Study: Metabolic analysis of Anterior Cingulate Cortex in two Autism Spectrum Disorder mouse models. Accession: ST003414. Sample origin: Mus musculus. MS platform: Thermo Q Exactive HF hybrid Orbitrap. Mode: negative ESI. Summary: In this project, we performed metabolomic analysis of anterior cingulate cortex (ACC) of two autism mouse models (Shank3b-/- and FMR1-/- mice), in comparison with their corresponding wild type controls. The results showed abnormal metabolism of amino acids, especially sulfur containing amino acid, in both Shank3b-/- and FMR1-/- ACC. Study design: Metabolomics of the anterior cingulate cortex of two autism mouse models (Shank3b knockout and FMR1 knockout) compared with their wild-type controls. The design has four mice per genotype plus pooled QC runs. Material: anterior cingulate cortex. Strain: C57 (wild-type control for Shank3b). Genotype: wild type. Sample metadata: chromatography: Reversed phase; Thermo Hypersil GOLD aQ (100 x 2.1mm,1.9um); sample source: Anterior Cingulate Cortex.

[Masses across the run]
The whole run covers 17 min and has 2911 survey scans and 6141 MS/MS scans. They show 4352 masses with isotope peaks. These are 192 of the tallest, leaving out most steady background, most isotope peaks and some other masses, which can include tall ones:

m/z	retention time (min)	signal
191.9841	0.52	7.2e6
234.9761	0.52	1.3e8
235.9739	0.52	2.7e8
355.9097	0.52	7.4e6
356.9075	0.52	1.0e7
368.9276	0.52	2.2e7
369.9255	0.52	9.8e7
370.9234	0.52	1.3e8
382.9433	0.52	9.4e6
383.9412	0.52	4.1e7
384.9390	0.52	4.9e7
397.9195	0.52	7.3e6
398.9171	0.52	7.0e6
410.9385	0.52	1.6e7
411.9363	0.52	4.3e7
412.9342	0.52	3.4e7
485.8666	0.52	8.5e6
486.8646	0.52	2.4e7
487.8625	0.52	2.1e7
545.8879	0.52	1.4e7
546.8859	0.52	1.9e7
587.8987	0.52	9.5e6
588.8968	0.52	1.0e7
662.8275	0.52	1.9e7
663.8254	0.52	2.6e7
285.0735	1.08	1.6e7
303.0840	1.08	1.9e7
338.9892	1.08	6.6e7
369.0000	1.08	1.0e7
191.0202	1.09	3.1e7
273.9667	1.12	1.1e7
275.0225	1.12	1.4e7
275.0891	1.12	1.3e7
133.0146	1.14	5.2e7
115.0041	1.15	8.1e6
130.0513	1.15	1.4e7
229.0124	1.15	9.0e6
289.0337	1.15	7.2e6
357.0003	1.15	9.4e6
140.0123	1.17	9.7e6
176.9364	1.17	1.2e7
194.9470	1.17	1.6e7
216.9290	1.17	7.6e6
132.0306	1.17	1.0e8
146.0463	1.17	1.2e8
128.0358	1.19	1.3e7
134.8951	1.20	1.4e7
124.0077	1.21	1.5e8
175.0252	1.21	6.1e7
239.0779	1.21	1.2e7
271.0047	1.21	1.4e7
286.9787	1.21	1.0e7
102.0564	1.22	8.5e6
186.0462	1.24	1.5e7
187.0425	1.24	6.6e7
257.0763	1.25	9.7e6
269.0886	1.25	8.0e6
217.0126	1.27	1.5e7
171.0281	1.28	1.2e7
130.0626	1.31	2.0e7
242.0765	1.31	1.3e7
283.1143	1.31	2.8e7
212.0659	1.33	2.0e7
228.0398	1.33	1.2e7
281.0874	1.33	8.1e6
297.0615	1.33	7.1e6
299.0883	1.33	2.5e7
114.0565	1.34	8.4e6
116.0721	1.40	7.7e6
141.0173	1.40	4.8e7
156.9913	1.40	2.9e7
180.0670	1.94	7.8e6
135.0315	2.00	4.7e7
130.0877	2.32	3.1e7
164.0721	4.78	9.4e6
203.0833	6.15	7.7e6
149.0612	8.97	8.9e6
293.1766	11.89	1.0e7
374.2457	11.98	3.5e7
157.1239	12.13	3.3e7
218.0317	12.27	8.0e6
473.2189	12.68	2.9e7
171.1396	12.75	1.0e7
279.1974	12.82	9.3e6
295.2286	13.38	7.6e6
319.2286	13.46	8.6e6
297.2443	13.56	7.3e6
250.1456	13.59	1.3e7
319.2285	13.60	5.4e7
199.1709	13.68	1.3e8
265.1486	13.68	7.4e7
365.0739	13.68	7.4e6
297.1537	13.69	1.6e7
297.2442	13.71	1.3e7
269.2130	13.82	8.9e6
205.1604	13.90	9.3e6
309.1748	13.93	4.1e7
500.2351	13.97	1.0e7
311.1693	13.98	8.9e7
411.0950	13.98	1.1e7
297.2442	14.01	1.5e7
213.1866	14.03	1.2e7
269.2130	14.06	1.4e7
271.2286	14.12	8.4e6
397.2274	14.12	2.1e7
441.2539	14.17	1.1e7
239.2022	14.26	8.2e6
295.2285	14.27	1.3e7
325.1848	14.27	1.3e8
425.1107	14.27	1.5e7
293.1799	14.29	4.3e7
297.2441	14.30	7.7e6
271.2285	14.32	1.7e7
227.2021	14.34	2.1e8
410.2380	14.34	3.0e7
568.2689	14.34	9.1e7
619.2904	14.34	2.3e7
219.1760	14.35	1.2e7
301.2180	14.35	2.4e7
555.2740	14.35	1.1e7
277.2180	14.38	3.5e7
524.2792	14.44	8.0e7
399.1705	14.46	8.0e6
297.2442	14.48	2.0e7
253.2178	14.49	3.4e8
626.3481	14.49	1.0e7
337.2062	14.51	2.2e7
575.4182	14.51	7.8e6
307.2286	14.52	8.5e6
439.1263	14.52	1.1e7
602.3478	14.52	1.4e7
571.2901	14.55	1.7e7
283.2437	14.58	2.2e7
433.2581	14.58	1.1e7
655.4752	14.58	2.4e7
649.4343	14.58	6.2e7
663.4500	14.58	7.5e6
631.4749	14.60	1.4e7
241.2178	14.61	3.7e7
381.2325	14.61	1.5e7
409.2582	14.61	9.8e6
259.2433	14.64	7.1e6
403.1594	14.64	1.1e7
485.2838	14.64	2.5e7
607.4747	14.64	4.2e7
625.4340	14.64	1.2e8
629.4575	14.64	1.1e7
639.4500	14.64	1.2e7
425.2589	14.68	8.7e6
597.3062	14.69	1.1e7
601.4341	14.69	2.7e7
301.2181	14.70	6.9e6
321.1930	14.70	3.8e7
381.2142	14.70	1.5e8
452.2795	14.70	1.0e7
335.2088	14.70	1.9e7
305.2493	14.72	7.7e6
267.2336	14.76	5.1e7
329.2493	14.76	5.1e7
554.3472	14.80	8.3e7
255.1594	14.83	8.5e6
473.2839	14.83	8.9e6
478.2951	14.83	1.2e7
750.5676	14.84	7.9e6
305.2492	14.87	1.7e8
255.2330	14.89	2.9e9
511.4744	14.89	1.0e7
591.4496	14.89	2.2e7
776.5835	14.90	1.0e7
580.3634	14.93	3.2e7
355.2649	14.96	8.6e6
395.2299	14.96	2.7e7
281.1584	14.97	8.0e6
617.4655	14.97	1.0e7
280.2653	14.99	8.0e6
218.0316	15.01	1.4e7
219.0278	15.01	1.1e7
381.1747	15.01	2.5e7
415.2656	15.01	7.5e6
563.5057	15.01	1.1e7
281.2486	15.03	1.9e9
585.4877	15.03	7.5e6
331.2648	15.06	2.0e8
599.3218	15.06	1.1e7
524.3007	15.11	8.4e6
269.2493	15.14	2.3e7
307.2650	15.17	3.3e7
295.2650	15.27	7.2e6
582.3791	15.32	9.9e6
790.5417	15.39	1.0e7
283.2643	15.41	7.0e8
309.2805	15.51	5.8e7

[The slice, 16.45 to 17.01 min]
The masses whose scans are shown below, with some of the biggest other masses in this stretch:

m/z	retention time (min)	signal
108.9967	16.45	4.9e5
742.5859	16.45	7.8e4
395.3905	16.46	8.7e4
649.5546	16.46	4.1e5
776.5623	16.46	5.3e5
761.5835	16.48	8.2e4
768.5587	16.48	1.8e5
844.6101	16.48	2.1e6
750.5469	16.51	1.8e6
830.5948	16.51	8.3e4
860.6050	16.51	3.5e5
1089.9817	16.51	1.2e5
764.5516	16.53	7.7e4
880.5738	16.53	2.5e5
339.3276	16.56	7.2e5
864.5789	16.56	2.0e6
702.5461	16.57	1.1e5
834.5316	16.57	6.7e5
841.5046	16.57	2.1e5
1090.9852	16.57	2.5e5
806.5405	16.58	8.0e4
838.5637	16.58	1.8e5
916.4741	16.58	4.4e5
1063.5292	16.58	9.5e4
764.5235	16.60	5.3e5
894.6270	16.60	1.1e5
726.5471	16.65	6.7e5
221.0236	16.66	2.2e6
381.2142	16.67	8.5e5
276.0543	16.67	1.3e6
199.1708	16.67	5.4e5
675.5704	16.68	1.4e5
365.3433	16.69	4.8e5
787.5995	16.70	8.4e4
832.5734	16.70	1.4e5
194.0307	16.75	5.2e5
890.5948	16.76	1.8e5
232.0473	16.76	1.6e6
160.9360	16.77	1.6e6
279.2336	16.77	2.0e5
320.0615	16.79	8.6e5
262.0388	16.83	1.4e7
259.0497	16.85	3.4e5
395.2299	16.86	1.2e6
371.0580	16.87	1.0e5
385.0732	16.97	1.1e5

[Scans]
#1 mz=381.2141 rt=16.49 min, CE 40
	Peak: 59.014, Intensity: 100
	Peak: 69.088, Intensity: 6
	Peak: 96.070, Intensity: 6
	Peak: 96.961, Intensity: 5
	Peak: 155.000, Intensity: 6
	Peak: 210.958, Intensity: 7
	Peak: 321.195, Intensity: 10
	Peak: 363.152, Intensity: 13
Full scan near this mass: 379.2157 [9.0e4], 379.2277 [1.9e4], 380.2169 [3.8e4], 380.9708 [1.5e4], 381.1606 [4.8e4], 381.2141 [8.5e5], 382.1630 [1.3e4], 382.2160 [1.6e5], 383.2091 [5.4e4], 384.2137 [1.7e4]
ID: Ranked ion formulas (unconfirmed): C17H33O9- 0.45.

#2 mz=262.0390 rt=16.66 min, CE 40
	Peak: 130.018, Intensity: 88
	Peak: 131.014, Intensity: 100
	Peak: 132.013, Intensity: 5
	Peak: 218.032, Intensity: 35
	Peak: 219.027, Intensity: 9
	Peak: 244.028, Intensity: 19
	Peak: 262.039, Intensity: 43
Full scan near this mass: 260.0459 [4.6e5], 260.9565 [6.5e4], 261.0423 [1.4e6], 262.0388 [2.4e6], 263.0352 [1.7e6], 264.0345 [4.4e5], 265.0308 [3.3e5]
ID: Likely metal adduct ion.

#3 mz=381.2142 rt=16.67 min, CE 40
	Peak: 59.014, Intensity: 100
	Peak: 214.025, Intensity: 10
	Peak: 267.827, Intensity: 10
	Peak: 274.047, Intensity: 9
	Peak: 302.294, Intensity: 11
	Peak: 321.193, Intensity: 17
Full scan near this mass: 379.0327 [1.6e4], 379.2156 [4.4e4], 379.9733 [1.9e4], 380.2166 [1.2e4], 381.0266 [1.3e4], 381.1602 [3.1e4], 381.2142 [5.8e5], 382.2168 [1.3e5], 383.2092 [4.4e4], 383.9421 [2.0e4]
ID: Neutral losses: C2H4O2 to 321.193. Ranked ion formulas (unconfirmed): C17H33O9- 0.58. If C17H33O9-: assigned product ions: 321.193 C15H29O7-, 59.014 C2H3O2-.

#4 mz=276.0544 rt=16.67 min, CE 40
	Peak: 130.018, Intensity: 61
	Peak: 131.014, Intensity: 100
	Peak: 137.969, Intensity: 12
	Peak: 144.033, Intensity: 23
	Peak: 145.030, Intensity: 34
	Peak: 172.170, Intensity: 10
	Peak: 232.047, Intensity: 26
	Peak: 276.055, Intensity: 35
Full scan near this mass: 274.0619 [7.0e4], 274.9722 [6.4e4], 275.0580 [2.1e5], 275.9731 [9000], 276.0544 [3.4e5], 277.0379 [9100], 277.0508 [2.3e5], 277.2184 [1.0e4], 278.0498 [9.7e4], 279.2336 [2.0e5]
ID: Ranked ion formulas (unconfirmed): C13H11ClN3O2- 0.10.

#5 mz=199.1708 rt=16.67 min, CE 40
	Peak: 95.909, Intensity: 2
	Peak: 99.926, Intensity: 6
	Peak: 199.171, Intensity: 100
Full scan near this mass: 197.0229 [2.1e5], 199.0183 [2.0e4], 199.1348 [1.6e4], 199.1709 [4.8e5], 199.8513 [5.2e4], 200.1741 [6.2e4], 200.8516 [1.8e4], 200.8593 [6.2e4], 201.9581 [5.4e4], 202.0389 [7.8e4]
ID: Tentative composition C12H23O2-. A better scan would help confirm this.

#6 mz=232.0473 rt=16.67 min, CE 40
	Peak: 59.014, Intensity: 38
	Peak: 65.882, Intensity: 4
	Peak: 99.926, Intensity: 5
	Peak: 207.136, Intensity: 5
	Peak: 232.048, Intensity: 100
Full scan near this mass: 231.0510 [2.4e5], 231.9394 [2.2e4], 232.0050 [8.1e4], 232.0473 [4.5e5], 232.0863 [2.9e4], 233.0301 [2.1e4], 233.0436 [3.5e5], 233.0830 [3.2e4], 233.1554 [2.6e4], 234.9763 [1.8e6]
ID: Tentative composition C8H10NO7-. A better scan would help confirm this.
Structure candidates for C8H11NO7 [M-H]-, most likely first:
- 2,3-diacetyloxy-4-amino-4-oxobutanoic acid, CC(=O)OC(C(N)=O)C(OC(C)=O)C(=O)O (0.14)
- CC(=O)OC1COC2C(O[N+](=O)[O-])COC12 (0.03)
- something else (0.83)
Fragment ions:
- 59.014 C2H3O2-
- 232.048 precursor

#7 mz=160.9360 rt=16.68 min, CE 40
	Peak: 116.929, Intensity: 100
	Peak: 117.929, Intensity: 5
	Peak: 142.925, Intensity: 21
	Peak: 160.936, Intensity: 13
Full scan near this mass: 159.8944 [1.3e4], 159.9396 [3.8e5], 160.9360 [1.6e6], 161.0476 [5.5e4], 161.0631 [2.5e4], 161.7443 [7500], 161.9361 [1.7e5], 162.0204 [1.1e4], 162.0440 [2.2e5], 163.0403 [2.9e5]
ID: Likely inorganic or metal-containing ion.

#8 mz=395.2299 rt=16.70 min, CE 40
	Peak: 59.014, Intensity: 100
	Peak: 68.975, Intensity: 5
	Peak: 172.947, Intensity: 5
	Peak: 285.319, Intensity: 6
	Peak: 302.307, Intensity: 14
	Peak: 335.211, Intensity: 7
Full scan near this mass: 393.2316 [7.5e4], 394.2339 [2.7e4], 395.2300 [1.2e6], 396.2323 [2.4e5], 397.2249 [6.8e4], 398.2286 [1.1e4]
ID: Ranked ion formulas (unconfirmed): C18H35O9- 0.50.

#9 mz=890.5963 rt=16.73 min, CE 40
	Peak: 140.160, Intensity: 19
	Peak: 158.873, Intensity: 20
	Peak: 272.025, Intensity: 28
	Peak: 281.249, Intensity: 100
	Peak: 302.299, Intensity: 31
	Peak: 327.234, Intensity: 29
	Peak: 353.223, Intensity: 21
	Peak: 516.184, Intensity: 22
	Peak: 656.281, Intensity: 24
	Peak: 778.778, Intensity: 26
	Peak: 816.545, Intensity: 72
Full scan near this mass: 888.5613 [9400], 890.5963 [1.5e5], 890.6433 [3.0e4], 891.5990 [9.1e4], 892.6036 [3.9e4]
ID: Probably PC 40:7, C48H82NO8P, as [M+CH3COO]-.
Fragment ions:
- 272.025 C14H9O4P-•
- 281.249 C18H33O2-
- 327.234 C22H31O2-
- 353.223 C19H31NO5-•

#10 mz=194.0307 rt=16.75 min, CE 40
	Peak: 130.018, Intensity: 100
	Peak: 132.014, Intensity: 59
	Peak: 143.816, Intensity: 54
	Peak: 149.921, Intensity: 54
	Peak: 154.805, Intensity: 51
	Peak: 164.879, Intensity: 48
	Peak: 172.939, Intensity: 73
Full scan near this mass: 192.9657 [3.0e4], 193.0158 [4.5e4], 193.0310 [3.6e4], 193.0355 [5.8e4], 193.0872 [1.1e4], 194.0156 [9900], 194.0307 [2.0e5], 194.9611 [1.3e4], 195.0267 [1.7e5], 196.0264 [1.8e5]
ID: Likely inorganic or metal-containing ion.

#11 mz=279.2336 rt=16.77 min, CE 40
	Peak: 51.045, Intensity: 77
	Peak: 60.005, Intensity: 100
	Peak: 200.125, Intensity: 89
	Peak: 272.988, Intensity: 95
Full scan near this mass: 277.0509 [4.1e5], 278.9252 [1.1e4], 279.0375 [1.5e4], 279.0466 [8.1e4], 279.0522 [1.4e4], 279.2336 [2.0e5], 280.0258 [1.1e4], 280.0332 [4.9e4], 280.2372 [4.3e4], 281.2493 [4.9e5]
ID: Tentative composition C18H31O2-. Some main peaks are unassigned, so the spectrum may be mixed.

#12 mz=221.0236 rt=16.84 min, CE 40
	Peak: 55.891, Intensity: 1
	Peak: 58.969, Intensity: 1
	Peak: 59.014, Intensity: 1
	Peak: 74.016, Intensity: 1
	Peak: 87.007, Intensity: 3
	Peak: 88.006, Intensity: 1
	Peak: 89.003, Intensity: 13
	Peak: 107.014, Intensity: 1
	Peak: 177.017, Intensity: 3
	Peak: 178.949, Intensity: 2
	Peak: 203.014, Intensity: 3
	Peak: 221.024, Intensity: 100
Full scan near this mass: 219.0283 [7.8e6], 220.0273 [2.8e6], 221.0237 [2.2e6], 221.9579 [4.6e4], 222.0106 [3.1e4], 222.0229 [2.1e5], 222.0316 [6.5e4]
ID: Neutral losses: H2O to 203.014.

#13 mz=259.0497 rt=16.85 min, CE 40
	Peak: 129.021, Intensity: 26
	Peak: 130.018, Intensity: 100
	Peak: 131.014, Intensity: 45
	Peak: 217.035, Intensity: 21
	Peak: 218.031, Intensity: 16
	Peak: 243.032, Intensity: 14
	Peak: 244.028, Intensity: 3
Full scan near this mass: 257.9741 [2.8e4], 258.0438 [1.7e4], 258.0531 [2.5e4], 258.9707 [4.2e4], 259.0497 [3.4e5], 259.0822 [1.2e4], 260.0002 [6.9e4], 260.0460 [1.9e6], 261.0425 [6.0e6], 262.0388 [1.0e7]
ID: Ranked ion formulas (unconfirmed): C9H12N2O5P- 0.34.

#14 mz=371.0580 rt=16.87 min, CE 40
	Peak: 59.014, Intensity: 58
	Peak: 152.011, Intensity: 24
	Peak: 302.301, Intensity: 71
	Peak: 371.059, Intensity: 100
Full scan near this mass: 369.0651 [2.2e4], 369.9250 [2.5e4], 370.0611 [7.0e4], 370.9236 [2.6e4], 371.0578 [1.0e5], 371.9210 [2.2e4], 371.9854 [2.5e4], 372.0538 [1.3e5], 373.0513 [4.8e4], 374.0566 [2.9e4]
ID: Tentative composition C16H17Cl2N2O4-.
Fragment ions:
- 59.014 C2H3O2-
- 152.011 C7H4O4-•
- 371.059 precursor

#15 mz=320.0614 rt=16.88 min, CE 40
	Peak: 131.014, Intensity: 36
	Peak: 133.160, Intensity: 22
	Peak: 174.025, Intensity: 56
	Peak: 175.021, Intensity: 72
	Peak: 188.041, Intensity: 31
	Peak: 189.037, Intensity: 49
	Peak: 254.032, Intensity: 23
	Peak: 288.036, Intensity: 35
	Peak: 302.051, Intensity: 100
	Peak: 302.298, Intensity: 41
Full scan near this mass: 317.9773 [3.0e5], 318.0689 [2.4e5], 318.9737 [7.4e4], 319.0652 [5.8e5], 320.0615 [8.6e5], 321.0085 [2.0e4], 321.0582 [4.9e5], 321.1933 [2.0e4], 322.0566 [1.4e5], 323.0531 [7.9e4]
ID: Neutral losses: H2O to 302.051, CH4O to 288.036. Ranked ion formulas (unconfirmed): C15H12ClFN3O2- 0.20.

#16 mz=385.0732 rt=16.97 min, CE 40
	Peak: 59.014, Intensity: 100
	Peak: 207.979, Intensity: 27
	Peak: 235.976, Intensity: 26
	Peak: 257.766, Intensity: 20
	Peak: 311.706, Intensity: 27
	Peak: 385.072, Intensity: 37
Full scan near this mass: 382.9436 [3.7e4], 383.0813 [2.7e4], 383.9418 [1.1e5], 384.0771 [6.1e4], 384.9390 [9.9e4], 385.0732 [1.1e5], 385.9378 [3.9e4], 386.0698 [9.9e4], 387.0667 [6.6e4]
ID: Likely inorganic or metal-containing ion.

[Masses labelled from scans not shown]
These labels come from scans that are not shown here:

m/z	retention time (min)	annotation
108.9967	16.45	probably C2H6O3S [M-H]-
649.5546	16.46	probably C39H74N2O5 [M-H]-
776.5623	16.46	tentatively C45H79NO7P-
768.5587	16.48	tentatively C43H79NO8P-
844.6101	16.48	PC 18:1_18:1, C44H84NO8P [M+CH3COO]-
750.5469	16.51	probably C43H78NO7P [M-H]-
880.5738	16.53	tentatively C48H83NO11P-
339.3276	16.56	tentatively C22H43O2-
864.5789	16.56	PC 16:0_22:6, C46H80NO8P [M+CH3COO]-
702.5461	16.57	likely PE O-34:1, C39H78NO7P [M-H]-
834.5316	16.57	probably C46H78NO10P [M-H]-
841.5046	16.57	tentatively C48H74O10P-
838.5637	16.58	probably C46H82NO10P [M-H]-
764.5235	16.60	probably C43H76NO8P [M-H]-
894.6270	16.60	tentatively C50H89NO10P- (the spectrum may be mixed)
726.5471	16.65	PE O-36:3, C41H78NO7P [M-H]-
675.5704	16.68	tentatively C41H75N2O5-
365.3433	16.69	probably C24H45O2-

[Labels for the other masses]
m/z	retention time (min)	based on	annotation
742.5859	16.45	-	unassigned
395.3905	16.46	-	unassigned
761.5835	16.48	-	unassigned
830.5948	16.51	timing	probably [M+HCOO]- of the molecule that gives 844.6101 (PC 18:1_18:1)
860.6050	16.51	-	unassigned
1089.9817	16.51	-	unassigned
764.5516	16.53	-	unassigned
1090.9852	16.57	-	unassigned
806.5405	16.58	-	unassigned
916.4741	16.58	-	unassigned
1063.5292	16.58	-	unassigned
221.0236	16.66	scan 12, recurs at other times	unassigned (perhaps background, or a peak's tail)
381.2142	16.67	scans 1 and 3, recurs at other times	unassigned (perhaps background, or a peak's tail)
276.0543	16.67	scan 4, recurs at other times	unassigned (perhaps background, or a peak's tail)
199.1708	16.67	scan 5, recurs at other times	tentatively C12H23O2- (perhaps background, or a peak's tail)
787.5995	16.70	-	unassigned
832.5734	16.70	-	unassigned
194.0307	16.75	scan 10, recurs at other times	probably an inorganic or metal-containing ion (perhaps background, or a peak's tail)
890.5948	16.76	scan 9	likely PC 40:7, C48H82NO8P [M+CH3COO]-
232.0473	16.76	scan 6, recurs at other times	tentatively C8H10NO7- (perhaps background, or a peak's tail)
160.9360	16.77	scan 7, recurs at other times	probably an inorganic or metal-containing ion (perhaps background, or a peak's tail)
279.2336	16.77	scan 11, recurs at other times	tentatively C18H31O2- (the spectrum may be mixed) (perhaps background, or a peak's tail)
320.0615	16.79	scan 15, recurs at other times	unassigned (perhaps background, or a peak's tail)
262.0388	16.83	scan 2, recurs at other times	probably a metal adduct ion (perhaps background, or a peak's tail)
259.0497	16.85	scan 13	unassigned
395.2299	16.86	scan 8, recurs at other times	unassigned (perhaps background, or a peak's tail)
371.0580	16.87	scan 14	tentatively C16H17Cl2N2O4-
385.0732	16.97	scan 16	probably an inorganic or metal-containing ion

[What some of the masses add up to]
- At 16.48 min, 2 masses probably come from one molecule, PC 18:1_18:1 (C44H84NO8P): 844.6101 [M+CH3COO]- and 830.5948 [M+HCOO]-.